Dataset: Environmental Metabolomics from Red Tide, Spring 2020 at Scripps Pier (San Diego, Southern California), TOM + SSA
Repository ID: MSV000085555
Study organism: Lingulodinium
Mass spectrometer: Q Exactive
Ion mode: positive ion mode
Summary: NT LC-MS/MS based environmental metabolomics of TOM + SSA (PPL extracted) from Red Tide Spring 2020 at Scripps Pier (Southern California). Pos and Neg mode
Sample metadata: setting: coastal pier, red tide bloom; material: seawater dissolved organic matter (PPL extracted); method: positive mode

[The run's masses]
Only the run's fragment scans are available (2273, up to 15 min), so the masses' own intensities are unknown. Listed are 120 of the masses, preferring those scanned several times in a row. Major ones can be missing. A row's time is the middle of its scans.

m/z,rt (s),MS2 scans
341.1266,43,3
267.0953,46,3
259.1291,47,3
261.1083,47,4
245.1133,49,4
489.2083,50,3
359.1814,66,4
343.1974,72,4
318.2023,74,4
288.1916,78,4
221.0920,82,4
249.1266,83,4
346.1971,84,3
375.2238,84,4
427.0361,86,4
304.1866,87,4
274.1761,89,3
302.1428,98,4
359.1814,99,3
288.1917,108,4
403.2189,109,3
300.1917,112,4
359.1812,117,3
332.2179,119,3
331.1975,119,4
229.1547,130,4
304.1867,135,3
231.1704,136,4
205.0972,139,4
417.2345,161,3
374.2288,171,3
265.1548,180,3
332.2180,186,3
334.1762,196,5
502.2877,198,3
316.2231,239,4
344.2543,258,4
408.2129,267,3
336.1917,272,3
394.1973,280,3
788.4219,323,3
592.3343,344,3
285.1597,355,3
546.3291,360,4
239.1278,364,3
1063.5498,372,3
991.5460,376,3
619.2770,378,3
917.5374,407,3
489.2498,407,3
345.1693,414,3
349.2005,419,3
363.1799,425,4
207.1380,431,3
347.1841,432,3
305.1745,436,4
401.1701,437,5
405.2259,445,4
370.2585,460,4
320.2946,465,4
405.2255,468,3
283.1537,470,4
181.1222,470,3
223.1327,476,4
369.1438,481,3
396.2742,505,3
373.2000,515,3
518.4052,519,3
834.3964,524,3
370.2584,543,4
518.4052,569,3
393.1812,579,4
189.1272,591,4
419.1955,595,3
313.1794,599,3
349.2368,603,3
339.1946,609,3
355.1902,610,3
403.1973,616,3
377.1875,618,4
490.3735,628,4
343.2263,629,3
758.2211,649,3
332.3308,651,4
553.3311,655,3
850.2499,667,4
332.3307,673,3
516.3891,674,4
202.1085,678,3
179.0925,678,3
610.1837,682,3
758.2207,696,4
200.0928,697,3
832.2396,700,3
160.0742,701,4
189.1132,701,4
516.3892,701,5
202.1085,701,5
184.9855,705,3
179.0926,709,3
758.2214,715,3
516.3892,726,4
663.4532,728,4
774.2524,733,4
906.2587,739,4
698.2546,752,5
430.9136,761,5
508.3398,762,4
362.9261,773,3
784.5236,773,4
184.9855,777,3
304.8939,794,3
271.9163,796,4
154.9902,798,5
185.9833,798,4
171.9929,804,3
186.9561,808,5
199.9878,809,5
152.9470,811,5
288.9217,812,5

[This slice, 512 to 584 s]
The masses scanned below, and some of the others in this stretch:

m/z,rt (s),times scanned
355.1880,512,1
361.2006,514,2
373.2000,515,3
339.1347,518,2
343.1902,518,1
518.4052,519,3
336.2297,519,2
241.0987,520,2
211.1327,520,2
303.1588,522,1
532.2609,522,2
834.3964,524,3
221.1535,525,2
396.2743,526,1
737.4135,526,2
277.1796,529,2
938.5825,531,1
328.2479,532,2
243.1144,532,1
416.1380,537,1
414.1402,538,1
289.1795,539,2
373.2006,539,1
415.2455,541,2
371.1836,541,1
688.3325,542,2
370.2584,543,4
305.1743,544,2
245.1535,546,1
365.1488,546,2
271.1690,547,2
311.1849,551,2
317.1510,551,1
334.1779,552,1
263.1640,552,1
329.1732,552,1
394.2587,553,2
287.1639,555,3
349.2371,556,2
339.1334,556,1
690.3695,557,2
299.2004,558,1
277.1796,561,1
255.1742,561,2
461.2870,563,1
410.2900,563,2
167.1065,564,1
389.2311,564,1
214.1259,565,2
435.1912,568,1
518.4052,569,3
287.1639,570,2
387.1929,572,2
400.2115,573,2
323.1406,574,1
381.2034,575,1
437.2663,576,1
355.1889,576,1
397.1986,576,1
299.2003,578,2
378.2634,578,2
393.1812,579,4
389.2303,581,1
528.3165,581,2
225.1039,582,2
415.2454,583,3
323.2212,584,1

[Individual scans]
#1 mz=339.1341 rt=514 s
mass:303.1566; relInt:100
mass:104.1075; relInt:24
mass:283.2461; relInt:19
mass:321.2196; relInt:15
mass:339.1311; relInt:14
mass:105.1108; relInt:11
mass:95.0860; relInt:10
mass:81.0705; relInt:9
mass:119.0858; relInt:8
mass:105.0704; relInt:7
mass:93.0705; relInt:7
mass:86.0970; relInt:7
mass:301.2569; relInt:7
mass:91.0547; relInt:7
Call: Likely formula C16H25ClO4 ([M+Na]+, ion C16H25ClNaO4+).
Assigned peaks: 339.1311 C16H25ClNaO4+ precursor | 303.1566 C16H24NaO4+ loss of HCl | 119.0858 C9H11+ | 105.0704 C8H9+ | 95.0860 C7H11+ | 93.0705 C7H9+ | 91.0547 C7H7+ | 81.0705 C6H9+

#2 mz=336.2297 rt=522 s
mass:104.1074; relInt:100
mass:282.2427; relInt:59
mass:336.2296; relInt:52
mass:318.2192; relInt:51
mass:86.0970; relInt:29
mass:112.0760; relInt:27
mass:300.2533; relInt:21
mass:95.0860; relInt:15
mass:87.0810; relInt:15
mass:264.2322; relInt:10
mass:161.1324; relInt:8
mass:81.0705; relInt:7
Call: Precursor loses H2O to 318.2192, HCl to 300.2533. Low-mass fragments fit 161.1324 C12H17+, 112.0760 C6H10NO+, 104.1074 C5H14NO+, 95.0860 C7H11+, 87.0810 C5H11O+, 86.0970 C5H12N+, 81.0705 C6H9+. Commonly read as 104.1074 (choline), 86.0970 (leucine or isoleucine immonium), though other structures fit.

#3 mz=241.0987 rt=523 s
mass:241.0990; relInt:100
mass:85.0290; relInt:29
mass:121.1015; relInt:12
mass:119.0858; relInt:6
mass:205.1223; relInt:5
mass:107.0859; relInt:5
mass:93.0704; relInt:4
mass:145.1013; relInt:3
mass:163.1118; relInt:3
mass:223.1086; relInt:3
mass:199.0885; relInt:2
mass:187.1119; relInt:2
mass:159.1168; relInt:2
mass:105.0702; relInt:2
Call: Candidate ion formulas, none certain: C12H18O3P+ 0.55; C13H18ClO2+ 0.41. Assuming C12H18O3P+: fragments: 159.1168 C12H15+, 145.1013 C11H13+, 121.1015 C9H13+, 119.0858 C9H11+, 107.0859 C8H11+, 105.0702 C8H9+, 93.0704 C7H9+.

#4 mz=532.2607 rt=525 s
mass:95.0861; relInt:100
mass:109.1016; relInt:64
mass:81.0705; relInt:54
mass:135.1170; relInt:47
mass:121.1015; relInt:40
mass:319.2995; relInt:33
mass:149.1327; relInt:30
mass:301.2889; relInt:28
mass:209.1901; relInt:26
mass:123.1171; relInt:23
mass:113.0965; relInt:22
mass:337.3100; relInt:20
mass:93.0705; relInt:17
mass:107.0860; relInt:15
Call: Low-mass fragments fit 149.1327 C11H17+, 135.1170 C10H15+, 123.1171 C9H15+, 121.1015 C9H13+, 113.0965 C7H13O+, 109.1016 C8H13+, 107.0860 C8H11+, 95.0861 C7H11+, 93.0705 C7H9+, 81.0705 C6H9+.

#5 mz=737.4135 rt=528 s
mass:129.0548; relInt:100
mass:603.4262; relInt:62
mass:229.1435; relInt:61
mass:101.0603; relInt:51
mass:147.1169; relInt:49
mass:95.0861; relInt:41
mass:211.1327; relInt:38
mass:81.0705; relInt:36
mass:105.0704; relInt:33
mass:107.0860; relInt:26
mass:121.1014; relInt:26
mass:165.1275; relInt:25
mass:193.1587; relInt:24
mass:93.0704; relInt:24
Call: Low-mass fragments fit 165.1275 C11H17O+, 147.1169 C11H15+, 129.0548 C6H9O3+, 121.1014 C9H13+, 107.0860 C8H11+, 105.0704 C8H9+, 101.0603 C5H9O2+, 95.0861 C7H11+, 93.0704 C7H9+, 81.0705 C6H9+.

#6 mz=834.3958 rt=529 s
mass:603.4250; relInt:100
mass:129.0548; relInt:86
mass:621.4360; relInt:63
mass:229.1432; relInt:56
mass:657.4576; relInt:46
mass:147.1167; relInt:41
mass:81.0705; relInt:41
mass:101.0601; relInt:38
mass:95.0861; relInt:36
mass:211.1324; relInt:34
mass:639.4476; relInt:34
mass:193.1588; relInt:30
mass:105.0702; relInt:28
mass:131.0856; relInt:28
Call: Low-mass fragments fit 147.1167 C11H15+, 131.0856 C10H11+, 129.0548 C6H9O3+, 105.0702 C8H9+, 101.0601 C5H9O2+, 95.0861 C7H11+, 81.0705 C6H9+.

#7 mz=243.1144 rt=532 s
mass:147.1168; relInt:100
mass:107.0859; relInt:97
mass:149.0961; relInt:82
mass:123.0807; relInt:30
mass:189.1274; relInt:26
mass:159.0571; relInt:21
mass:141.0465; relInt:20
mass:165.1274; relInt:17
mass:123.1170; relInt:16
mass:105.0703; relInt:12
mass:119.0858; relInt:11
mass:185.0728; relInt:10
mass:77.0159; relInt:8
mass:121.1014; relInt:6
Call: Best ion formula, uncertain: C13H20ClO2+.
Assigned peaks: 189.1274 C13H17O+ | 185.0728 C10H14ClO+ loss of C3H6O | 165.1274 C11H17O+ loss of C2H3ClO | 159.0571 C8H12ClO+ loss of C5H8O | 149.0961 C10H13O+ loss of C3H7ClO | 147.1168 C11H15+ loss of C2H5ClO2 | 141.0465 C8H10Cl+ loss of C5H10O2 | 123.1170 C9H15+ loss of C4H5ClO2 | 123.0807 C8H11O+ loss of C5H9ClO | 121.1014 C9H13+ loss of C4H7ClO2 | 119.0858 C9H11+ loss of C4H9ClO2 | 107.0859 C8H11+ loss of C5H9ClO2 | 105.0703 C8H9+ loss of C5H11ClO2 | 77.0159 C3H6Cl+ loss of C10H14O2

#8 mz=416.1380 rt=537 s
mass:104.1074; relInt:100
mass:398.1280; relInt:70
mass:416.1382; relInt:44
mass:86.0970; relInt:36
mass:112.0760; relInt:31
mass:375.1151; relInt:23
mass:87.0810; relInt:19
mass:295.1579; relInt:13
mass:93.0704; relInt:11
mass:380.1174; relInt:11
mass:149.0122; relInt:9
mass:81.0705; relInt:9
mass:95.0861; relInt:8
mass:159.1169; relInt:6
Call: Precursor loses H2O to 398.1280, 2 H2O to 380.1174. Low-mass fragments fit 159.1169 C12H15+, 112.0760 C6H10NO+, 104.1074 C5H14NO+, 95.0861 C7H11+, 93.0704 C7H9+, 87.0810 C5H11O+, 86.0970 C5H12N+, 81.0705 C6H9+. Commonly read as 104.1074 (choline), 86.0970 (leucine or isoleucine immonium), though other structures fit. Candidate ion formulas, none certain: C23H24NNaO3P+ 0.13.

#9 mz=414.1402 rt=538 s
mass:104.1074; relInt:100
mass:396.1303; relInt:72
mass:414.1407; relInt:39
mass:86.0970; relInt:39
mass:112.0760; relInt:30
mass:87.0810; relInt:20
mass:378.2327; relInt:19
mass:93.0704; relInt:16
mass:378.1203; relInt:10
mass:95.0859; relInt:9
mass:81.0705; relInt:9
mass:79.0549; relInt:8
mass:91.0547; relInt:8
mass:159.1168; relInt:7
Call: Precursor loses H2O to 396.1303, 2 H2O to 378.1203. Low-mass fragments fit 159.1168 C12H15+, 112.0760 C6H10NO+, 104.1074 C5H14NO+, 95.0859 C7H11+, 93.0704 C7H9+, 91.0547 C7H7+, 87.0810 C5H11O+, 86.0970 C5H12N+, 81.0705 C6H9+, 79.0549 C6H7+. Commonly read as 104.1074 (choline), 86.0970 (leucine or isoleucine immonium), though other structures fit. Candidate ion formulas, none certain: C18H24NO10+ 0.49; C19H28NO5S2+ 0.16.

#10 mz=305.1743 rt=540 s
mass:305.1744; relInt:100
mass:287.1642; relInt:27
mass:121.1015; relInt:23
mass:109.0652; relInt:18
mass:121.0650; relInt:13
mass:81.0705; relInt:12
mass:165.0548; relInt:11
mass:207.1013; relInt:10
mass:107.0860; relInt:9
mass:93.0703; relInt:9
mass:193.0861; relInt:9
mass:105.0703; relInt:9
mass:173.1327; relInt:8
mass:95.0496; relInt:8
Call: The ion is C18H25O4+. This scan alone may not settle the call.
Assigned peaks: 305.1744 C18H25O4+ precursor | 287.1642 C18H23O3+ loss of H2O | 207.1013 C12H15O3+ loss of C6H10O | 193.0861 C11H13O3+ loss of C7H12O | 173.1327 C13H17+ loss of C5H8O4 | 165.0548 C9H9O3+ loss of C9H16O | 121.1015 C9H13+ loss of C9H12O4 | 121.0650 C8H9O+ loss of C10H16O3 | 109.0652 C7H9O+ loss of C11H16O3 | 107.0860 C8H11+ loss of C10H14O4 | 105.0703 C8H9+ | 95.0496 C6H7O+ | 93.0703 C7H9+ | 81.0705 C6H9+

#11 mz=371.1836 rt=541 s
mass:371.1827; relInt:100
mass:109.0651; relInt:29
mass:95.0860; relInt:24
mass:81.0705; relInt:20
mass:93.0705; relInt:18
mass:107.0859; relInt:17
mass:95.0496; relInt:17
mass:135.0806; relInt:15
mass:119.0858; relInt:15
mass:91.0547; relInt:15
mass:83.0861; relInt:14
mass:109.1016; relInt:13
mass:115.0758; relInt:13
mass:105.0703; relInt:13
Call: Best ion formula, uncertain: C20H28NaO5+.
Assigned peaks: 371.1827 C20H28NaO5+ precursor | 135.0806 C9H11O+ | 119.0858 C9H11+ | 115.0758 C6H11O2+ | 109.1016 C8H13+ | 109.0651 C7H9O+ | 107.0859 C8H11+ | 105.0703 C8H9+ | 95.0860 C7H11+ | 95.0496 C6H7O+ | 93.0705 C7H9+ | 91.0547 C7H7+ | 83.0861 C6H11+ | 81.0705 C6H9+

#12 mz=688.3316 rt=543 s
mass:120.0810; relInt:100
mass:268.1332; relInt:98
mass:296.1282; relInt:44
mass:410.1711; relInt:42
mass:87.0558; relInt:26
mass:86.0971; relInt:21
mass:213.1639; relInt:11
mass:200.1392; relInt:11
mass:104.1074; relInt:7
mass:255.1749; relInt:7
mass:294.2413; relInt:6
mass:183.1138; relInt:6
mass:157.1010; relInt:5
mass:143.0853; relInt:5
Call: Low-mass fragments fit 157.1010 C12H13+, 104.1074 C5H14NO+, 87.0558 C3H7N2O+, 86.0971 C5H12N+. Commonly read as 86.0971 (leucine or isoleucine immonium), though other structures fit.

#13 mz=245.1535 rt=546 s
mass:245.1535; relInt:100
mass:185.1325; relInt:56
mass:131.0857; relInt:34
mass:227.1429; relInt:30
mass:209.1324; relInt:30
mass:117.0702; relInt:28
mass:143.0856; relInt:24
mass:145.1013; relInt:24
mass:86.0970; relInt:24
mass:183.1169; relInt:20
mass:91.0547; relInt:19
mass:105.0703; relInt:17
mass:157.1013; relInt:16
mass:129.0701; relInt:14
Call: Precursor loses H2O to 227.1429, 2 H2O to 209.1324, C2H4O2 to 185.1325. Low-mass fragments fit 157.1013 C12H13+, 145.1013 C11H13+, 143.0856 C11H11+, 131.0857 C10H11+, 129.0701 C10H9+, 117.0702 C9H9+, 105.0703 C8H9+, 91.0547 C7H7+, 86.0970 C5H12N+. Commonly read as 91.0547 (benzyl or tropylium), 86.0970 (leucine or isoleucine immonium), though other structures fit.

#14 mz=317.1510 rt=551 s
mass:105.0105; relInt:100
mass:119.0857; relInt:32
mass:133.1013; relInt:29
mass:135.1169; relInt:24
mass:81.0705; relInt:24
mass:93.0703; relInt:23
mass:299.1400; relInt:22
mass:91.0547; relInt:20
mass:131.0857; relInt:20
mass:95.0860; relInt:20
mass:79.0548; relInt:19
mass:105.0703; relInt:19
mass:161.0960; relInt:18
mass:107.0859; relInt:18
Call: Likely formula C16H25ClO4 ([M+H]+, ion C16H26ClO4+). This ion alone may not settle the call.
Assigned peaks: 161.0960 C11H13O+ | 135.1169 C10H15+ loss of C6H11ClO4 | 133.1013 C10H13+ loss of C6H13ClO4 | 131.0857 C10H11+ | 119.0857 C9H11+ loss of C7H15ClO4 | 107.0859 C8H11+ | 105.0703 C8H9+ | 105.0105 C4H6ClO+ | 95.0860 C7H11+ | 93.0703 C7H9+ | 91.0547 C7H7+ | 81.0705 C6H9+ | 79.0548 C6H7+

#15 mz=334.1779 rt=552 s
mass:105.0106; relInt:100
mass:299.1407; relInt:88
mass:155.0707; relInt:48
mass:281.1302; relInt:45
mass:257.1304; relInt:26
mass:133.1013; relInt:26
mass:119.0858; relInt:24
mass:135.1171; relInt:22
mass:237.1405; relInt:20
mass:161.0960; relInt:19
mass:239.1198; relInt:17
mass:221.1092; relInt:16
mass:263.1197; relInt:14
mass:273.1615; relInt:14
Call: Comes out with scan 14, and together they fit one molecule, C16H25ClO4, as [M+H]+ there and [M+NH4]+ here. From this scan alone: Reads as calcium adduct ion (CaC13H30N2O5+).

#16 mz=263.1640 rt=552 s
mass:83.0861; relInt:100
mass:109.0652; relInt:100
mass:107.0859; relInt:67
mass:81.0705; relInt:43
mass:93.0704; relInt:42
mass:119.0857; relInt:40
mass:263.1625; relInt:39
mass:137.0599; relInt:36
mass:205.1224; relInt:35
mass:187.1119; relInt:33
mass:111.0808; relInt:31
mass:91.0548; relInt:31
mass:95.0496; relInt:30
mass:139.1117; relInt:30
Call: The ion is C16H23O3+.
Assigned peaks: 263.1625 C16H23O3+ precursor | 205.1224 C13H17O2+ loss of C3H6O | 187.1119 C13H15O+ loss of C3H8O2 | 139.1117 C9H15O+ loss of C7H8O2 | 137.0599 C8H9O2+ loss of C8H14O | 119.0857 C9H11+ loss of C7H12O3 | 111.0808 C7H11O+ loss of C9H12O2 | 109.0652 C7H9O+ loss of C9H14O2 | 107.0859 C8H11+ loss of C8H12O3 | 95.0496 C6H7O+ loss of C10H16O2 | 93.0704 C7H9+ loss of C9H14O3 | 91.0548 C7H7+ loss of C9H16O3 | 83.0861 C6H11+ loss of C10H12O3 | 81.0705 C6H9+ loss of C10H14O3

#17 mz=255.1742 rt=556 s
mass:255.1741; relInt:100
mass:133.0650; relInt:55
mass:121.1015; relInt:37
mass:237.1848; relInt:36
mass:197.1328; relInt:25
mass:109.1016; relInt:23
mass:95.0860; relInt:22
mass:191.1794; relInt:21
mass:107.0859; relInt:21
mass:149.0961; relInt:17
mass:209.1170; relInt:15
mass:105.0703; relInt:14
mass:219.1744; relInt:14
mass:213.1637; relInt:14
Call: Best ion formula, uncertain: C18H23O+.
Assigned peaks: 255.1741 C18H23O+ precursor | 213.1637 C16H21+ loss of C2H2O | 197.1328 C15H17+ loss of C3H6O | 149.0961 C10H13O+ loss of C8H10 | 133.0650 C9H9O+ loss of C9H14 | 121.1015 C9H13+ loss of C9H10O | 109.1016 C8H13+ loss of C10H10O | 107.0859 C8H11+ loss of C10H12O | 105.0703 C8H9+ loss of C10H14O | 95.0860 C7H11+ loss of C11H12O

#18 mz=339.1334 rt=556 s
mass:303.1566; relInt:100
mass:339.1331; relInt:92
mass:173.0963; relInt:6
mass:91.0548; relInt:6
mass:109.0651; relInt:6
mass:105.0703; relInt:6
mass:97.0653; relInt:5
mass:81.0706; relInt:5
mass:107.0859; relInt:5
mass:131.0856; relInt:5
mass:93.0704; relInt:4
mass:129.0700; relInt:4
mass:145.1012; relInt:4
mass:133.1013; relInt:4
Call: Likely formula C16H25ClO4 ([M+Na]+, ion C16H25ClNaO4+).
Assigned peaks: 339.1331 C16H25ClNaO4+ precursor | 303.1566 C16H24NaO4+ loss of HCl | 173.0963 C12H13O+ | 145.1012 C11H13+ | 133.1013 C10H13+ | 131.0856 C10H11+ | 129.0700 C10H9+ | 109.0651 C7H9O+ | 107.0859 C8H11+ | 105.0703 C8H9+ | 97.0653 C6H9O+ | 93.0704 C7H9+ | 91.0548 C7H7+ | 81.0706 C6H9+

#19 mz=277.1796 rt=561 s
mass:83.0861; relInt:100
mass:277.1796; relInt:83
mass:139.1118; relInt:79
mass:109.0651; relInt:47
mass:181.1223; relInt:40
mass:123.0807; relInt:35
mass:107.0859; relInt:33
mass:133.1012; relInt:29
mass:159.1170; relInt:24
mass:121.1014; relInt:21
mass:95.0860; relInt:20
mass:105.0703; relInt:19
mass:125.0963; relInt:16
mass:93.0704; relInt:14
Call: The ion is C17H25O3+.
Assigned peaks: 277.1796 C17H25O3+ precursor | 181.1223 C11H17O2+ loss of C6H8O | 159.1170 C12H15+ loss of C5H10O3 | 139.1118 C9H15O+ loss of C8H10O2 | 133.1012 C10H13+ loss of C7H12O3 | 125.0963 C8H13O+ loss of C9H12O2 | 123.0807 C8H11O+ loss of C9H14O2 | 121.1014 C9H13+ loss of C8H12O3 | 109.0651 C7H9O+ loss of C10H16O2 | 107.0859 C8H11+ loss of C9H14O3 | 105.0703 C8H9+ loss of C9H16O3 | 95.0860 C7H11+ loss of C10H14O3 | 93.0704 C7H9+ loss of C10H16O3 | 83.0861 C6H11+ loss of C11H14O3

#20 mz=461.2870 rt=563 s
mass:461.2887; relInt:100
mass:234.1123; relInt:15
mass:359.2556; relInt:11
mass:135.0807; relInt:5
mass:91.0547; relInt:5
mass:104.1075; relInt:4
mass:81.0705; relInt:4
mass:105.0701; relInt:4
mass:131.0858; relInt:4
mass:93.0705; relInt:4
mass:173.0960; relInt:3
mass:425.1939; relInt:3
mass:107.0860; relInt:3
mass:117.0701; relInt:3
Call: The ion is C25H42NaO6+. This ion alone may not settle the call.
Assigned peaks: 461.2887 C25H42NaO6+ precursor | 359.2556 C21H36NaO3+ loss of C4H6O3 | 173.0960 C12H13O+ | 135.0807 C9H11O+ | 131.0858 C10H11+ | 117.0701 C9H9+ | 107.0860 C8H11+ | 105.0701 C8H9+ | 93.0705 C7H9+ | 91.0547 C7H7+ | 81.0705 C6H9+

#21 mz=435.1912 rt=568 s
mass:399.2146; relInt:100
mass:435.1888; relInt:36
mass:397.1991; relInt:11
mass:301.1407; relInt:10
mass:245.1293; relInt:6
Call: Likely formula C22H33ClO5 ([M+Na]+, ion C22H33ClNaO5+).
Assigned peaks: 435.1888 C22H33ClNaO5+ precursor | 399.2146 C22H32NaO5+ loss of HCl | 301.1407 C16H22NaO4+ loss of C6H11ClO | 245.1293 C11H23ClNaO2+ loss of C11H10O3

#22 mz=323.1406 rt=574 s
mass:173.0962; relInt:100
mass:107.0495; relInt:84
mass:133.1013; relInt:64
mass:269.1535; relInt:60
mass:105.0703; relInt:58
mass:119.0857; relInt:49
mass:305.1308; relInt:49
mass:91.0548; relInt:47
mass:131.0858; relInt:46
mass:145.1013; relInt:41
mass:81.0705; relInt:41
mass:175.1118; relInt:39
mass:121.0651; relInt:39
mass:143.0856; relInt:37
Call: Best ion formula, uncertain: C19H24KO2+. This ion alone may not settle the call.
Assigned peaks: 305.1308 C19H22KO+ loss of H2O | 269.1535 C18H21O2+ loss of CH3K | 175.1118 C12H15O+ loss of C7H9KO | 173.0962 C12H13O+ loss of C7H11KO | 145.1013 C11H13+ loss of C8H11KO2 | 143.0856 C11H11+ loss of C8H13KO2 | 133.1013 C10H13+ loss of C9H11KO2 | 131.0858 C10H11+ loss of C9H13KO2 | 121.0651 C8H9O+ | 119.0857 C9H11+ | 107.0495 C7H7O+ | 105.0703 C8H9+ | 91.0548 C7H7+ | 81.0705 C6H9+

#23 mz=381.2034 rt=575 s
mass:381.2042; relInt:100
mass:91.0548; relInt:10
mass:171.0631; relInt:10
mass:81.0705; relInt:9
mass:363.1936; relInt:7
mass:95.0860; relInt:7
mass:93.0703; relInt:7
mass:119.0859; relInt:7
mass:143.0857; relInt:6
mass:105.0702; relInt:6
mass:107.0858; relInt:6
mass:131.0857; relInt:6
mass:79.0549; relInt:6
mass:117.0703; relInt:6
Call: Likely formula C22H30O4 ([M+Na]+, ion C22H30NaO4+).
Assigned peaks: 381.2042 C22H30NaO4+ precursor | 363.1936 C22H28NaO3+ loss of H2O | 171.0631 C6H12NaO4+ | 143.0857 C11H11+ | 131.0857 C10H11+ | 119.0859 C9H11+ | 117.0703 C9H9+ | 107.0858 C8H11+ | 105.0702 C8H9+ | 95.0860 C7H11+ | 93.0703 C7H9+ | 91.0548 C7H7+ | 81.0705 C6H9+ | 79.0549 C6H7+

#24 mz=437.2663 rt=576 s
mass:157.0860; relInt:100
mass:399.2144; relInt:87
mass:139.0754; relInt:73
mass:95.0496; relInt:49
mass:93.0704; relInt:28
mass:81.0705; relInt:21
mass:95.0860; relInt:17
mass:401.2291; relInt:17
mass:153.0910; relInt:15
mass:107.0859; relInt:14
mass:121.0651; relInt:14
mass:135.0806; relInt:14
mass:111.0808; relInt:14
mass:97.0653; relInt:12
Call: Low-mass fragments fit 157.0860 C8H13O3+, 135.0806 C9H11O+, 121.0651 C8H9O+, 111.0808 C7H11O+, 107.0859 C8H11+, 97.0653 C6H9O+, 95.0860 C7H11+, 95.0496 C6H7O+, 93.0704 C7H9+, 81.0705 C6H9+.

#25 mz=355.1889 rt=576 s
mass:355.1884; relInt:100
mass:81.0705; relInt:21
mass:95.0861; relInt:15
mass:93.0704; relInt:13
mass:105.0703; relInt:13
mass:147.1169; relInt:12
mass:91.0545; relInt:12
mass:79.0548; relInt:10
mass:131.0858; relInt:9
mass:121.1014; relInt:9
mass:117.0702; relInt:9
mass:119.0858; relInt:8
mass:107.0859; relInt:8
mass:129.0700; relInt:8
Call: Candidate ion formulas, none certain: C22H27O4+ 0.84. Assuming C22H27O4+: peaks explained: 147.1169 C11H15+, 131.0858 C10H11+, 129.0700 C10H9+, 121.1014 C9H13+, 119.0858 C9H11+, 117.0702 C9H9+, 107.0859 C8H11+, 105.0703 C8H9+, 95.0861 C7H11+, 93.0704 C7H9+, 91.0545 C7H7+, 81.0705 C6H9+, 79.0548 C6H7+.

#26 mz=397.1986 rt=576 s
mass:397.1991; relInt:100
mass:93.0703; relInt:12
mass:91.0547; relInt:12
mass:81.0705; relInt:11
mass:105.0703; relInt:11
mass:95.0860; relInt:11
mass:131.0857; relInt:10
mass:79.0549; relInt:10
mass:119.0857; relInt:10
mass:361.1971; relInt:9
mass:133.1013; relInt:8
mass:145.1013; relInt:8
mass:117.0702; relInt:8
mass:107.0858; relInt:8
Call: The ion is C22H30NaO5+. This ion alone may not settle the call.
Assigned peaks: 397.1991 C22H30NaO5+ precursor | 145.1013 C11H13+ | 133.1013 C10H13+ | 131.0857 C10H11+ | 119.0857 C9H11+ | 117.0702 C9H9+ | 107.0858 C8H11+ | 105.0703 C8H9+ | 95.0860 C7H11+ | 93.0703 C7H9+ | 91.0547 C7H7+ | 81.0705 C6H9+ | 79.0549 C6H7+

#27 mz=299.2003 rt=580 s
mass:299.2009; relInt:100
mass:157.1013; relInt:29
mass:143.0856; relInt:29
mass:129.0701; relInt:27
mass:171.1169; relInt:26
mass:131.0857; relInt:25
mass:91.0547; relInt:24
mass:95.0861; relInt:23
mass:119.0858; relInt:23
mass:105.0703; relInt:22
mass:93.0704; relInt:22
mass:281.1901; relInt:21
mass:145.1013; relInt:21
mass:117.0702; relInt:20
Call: The ion is C20H27O2+.
Assigned peaks: 299.2009 C20H27O2+ precursor | 281.1901 C20H25O+ loss of H2O | 171.1169 C13H15+ loss of C7H12O2 | 157.1013 C12H13+ loss of C8H14O2 | 145.1013 C11H13+ loss of C9H14O2 | 143.0856 C11H11+ loss of C9H16O2 | 131.0857 C10H11+ loss of C10H16O2 | 129.0701 C10H9+ loss of C10H18O2 | 119.0858 C9H11+ loss of C11H16O2 | 117.0702 C9H9+ loss of C11H18O2 | 105.0703 C8H9+ loss of C12H18O2 | 95.0861 C7H11+ | 93.0704 C7H9+ | 91.0547 C7H7+

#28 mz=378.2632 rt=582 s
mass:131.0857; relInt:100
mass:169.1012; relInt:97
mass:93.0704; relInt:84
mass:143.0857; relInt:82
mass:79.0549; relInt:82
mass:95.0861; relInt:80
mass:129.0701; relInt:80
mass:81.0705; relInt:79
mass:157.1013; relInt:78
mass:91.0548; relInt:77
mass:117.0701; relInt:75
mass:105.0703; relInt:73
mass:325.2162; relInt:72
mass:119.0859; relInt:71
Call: Likely formula C22H32O4 ([M+NH4]+, ion C22H36NO4+).
Assigned peaks: 325.2162 C22H29O2+ loss of 2 H2O + NH3 | 169.1012 C13H13+ | 157.1013 C12H13+ | 143.0857 C11H11+ | 131.0857 C10H11+ | 129.0701 C10H9+ | 119.0859 C9H11+ | 117.0701 C9H9+ | 105.0703 C8H9+ | 95.0861 C7H11+ | 93.0704 C7H9+ | 91.0548 C7H7+ | 81.0705 C6H9+ | 79.0549 C6H7+
Ranked candidates for C22H32O4 [M+NH4]+: 0.47 Iloprost, CC#CCC(C)C(O)C=CC1C(O)CC2CC(=CCCCC(=O)O)CC21 | 0.53 other

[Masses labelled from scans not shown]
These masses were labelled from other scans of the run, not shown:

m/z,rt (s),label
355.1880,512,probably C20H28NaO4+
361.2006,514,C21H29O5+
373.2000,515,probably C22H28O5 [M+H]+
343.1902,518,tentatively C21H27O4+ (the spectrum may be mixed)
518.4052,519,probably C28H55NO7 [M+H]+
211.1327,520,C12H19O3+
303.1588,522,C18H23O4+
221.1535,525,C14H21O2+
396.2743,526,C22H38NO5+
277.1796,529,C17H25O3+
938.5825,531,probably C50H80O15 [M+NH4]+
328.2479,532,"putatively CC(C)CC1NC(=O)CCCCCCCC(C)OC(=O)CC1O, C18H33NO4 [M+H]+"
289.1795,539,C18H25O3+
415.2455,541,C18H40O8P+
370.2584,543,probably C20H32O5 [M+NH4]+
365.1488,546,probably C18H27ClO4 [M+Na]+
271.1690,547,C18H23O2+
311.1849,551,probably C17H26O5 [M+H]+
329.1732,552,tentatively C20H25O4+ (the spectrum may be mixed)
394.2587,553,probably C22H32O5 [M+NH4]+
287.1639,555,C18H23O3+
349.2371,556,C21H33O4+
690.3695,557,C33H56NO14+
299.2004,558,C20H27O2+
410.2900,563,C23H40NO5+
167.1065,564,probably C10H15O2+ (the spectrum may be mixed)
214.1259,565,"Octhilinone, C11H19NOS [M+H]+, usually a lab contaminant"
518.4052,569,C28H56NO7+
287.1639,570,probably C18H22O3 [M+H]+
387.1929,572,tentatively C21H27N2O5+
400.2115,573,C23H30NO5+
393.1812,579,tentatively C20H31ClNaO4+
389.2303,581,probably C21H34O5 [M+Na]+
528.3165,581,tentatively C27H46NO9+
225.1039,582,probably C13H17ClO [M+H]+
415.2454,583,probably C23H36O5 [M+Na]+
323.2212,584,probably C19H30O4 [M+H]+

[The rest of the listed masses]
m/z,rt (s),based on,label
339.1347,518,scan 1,probably C16H25ClO4 [M+Na]+
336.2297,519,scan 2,unknown
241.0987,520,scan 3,unknown
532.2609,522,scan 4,unknown
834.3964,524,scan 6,unknown
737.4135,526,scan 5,unknown
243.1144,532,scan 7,tentatively C13H20ClO2+
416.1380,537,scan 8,unknown
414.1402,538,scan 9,unknown
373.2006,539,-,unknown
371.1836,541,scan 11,tentatively C20H28NaO5+
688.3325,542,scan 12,unknown
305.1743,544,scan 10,probably C18H25O4+
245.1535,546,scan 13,unknown
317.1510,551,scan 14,probably C16H25ClO4 [M+H]+
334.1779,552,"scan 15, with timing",probably [M+NH4]+ of the molecule that gives 317.1510 (C16H25ClO4)
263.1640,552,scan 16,C16H23O3+
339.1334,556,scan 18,probably C16H25ClO4 [M+Na]+
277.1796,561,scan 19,C17H25O3+
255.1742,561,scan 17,tentatively C18H23O+
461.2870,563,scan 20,probably C25H42NaO6+
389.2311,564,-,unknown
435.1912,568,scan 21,probably C22H33ClO5 [M+Na]+
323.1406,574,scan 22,tentatively C19H24KO2+
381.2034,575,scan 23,probably C22H30O4 [M+Na]+
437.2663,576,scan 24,unknown
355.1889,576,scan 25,unknown
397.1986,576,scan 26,probably C22H30NaO5+
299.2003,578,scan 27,C20H27O2+
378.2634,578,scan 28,probably C22H32O4 [M+NH4]+

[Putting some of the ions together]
- At 551 s, 2 masses probably come from one molecule, C16H25ClO4: 317.1510 [M+H]+ and 334.1779 [M+NH4]+.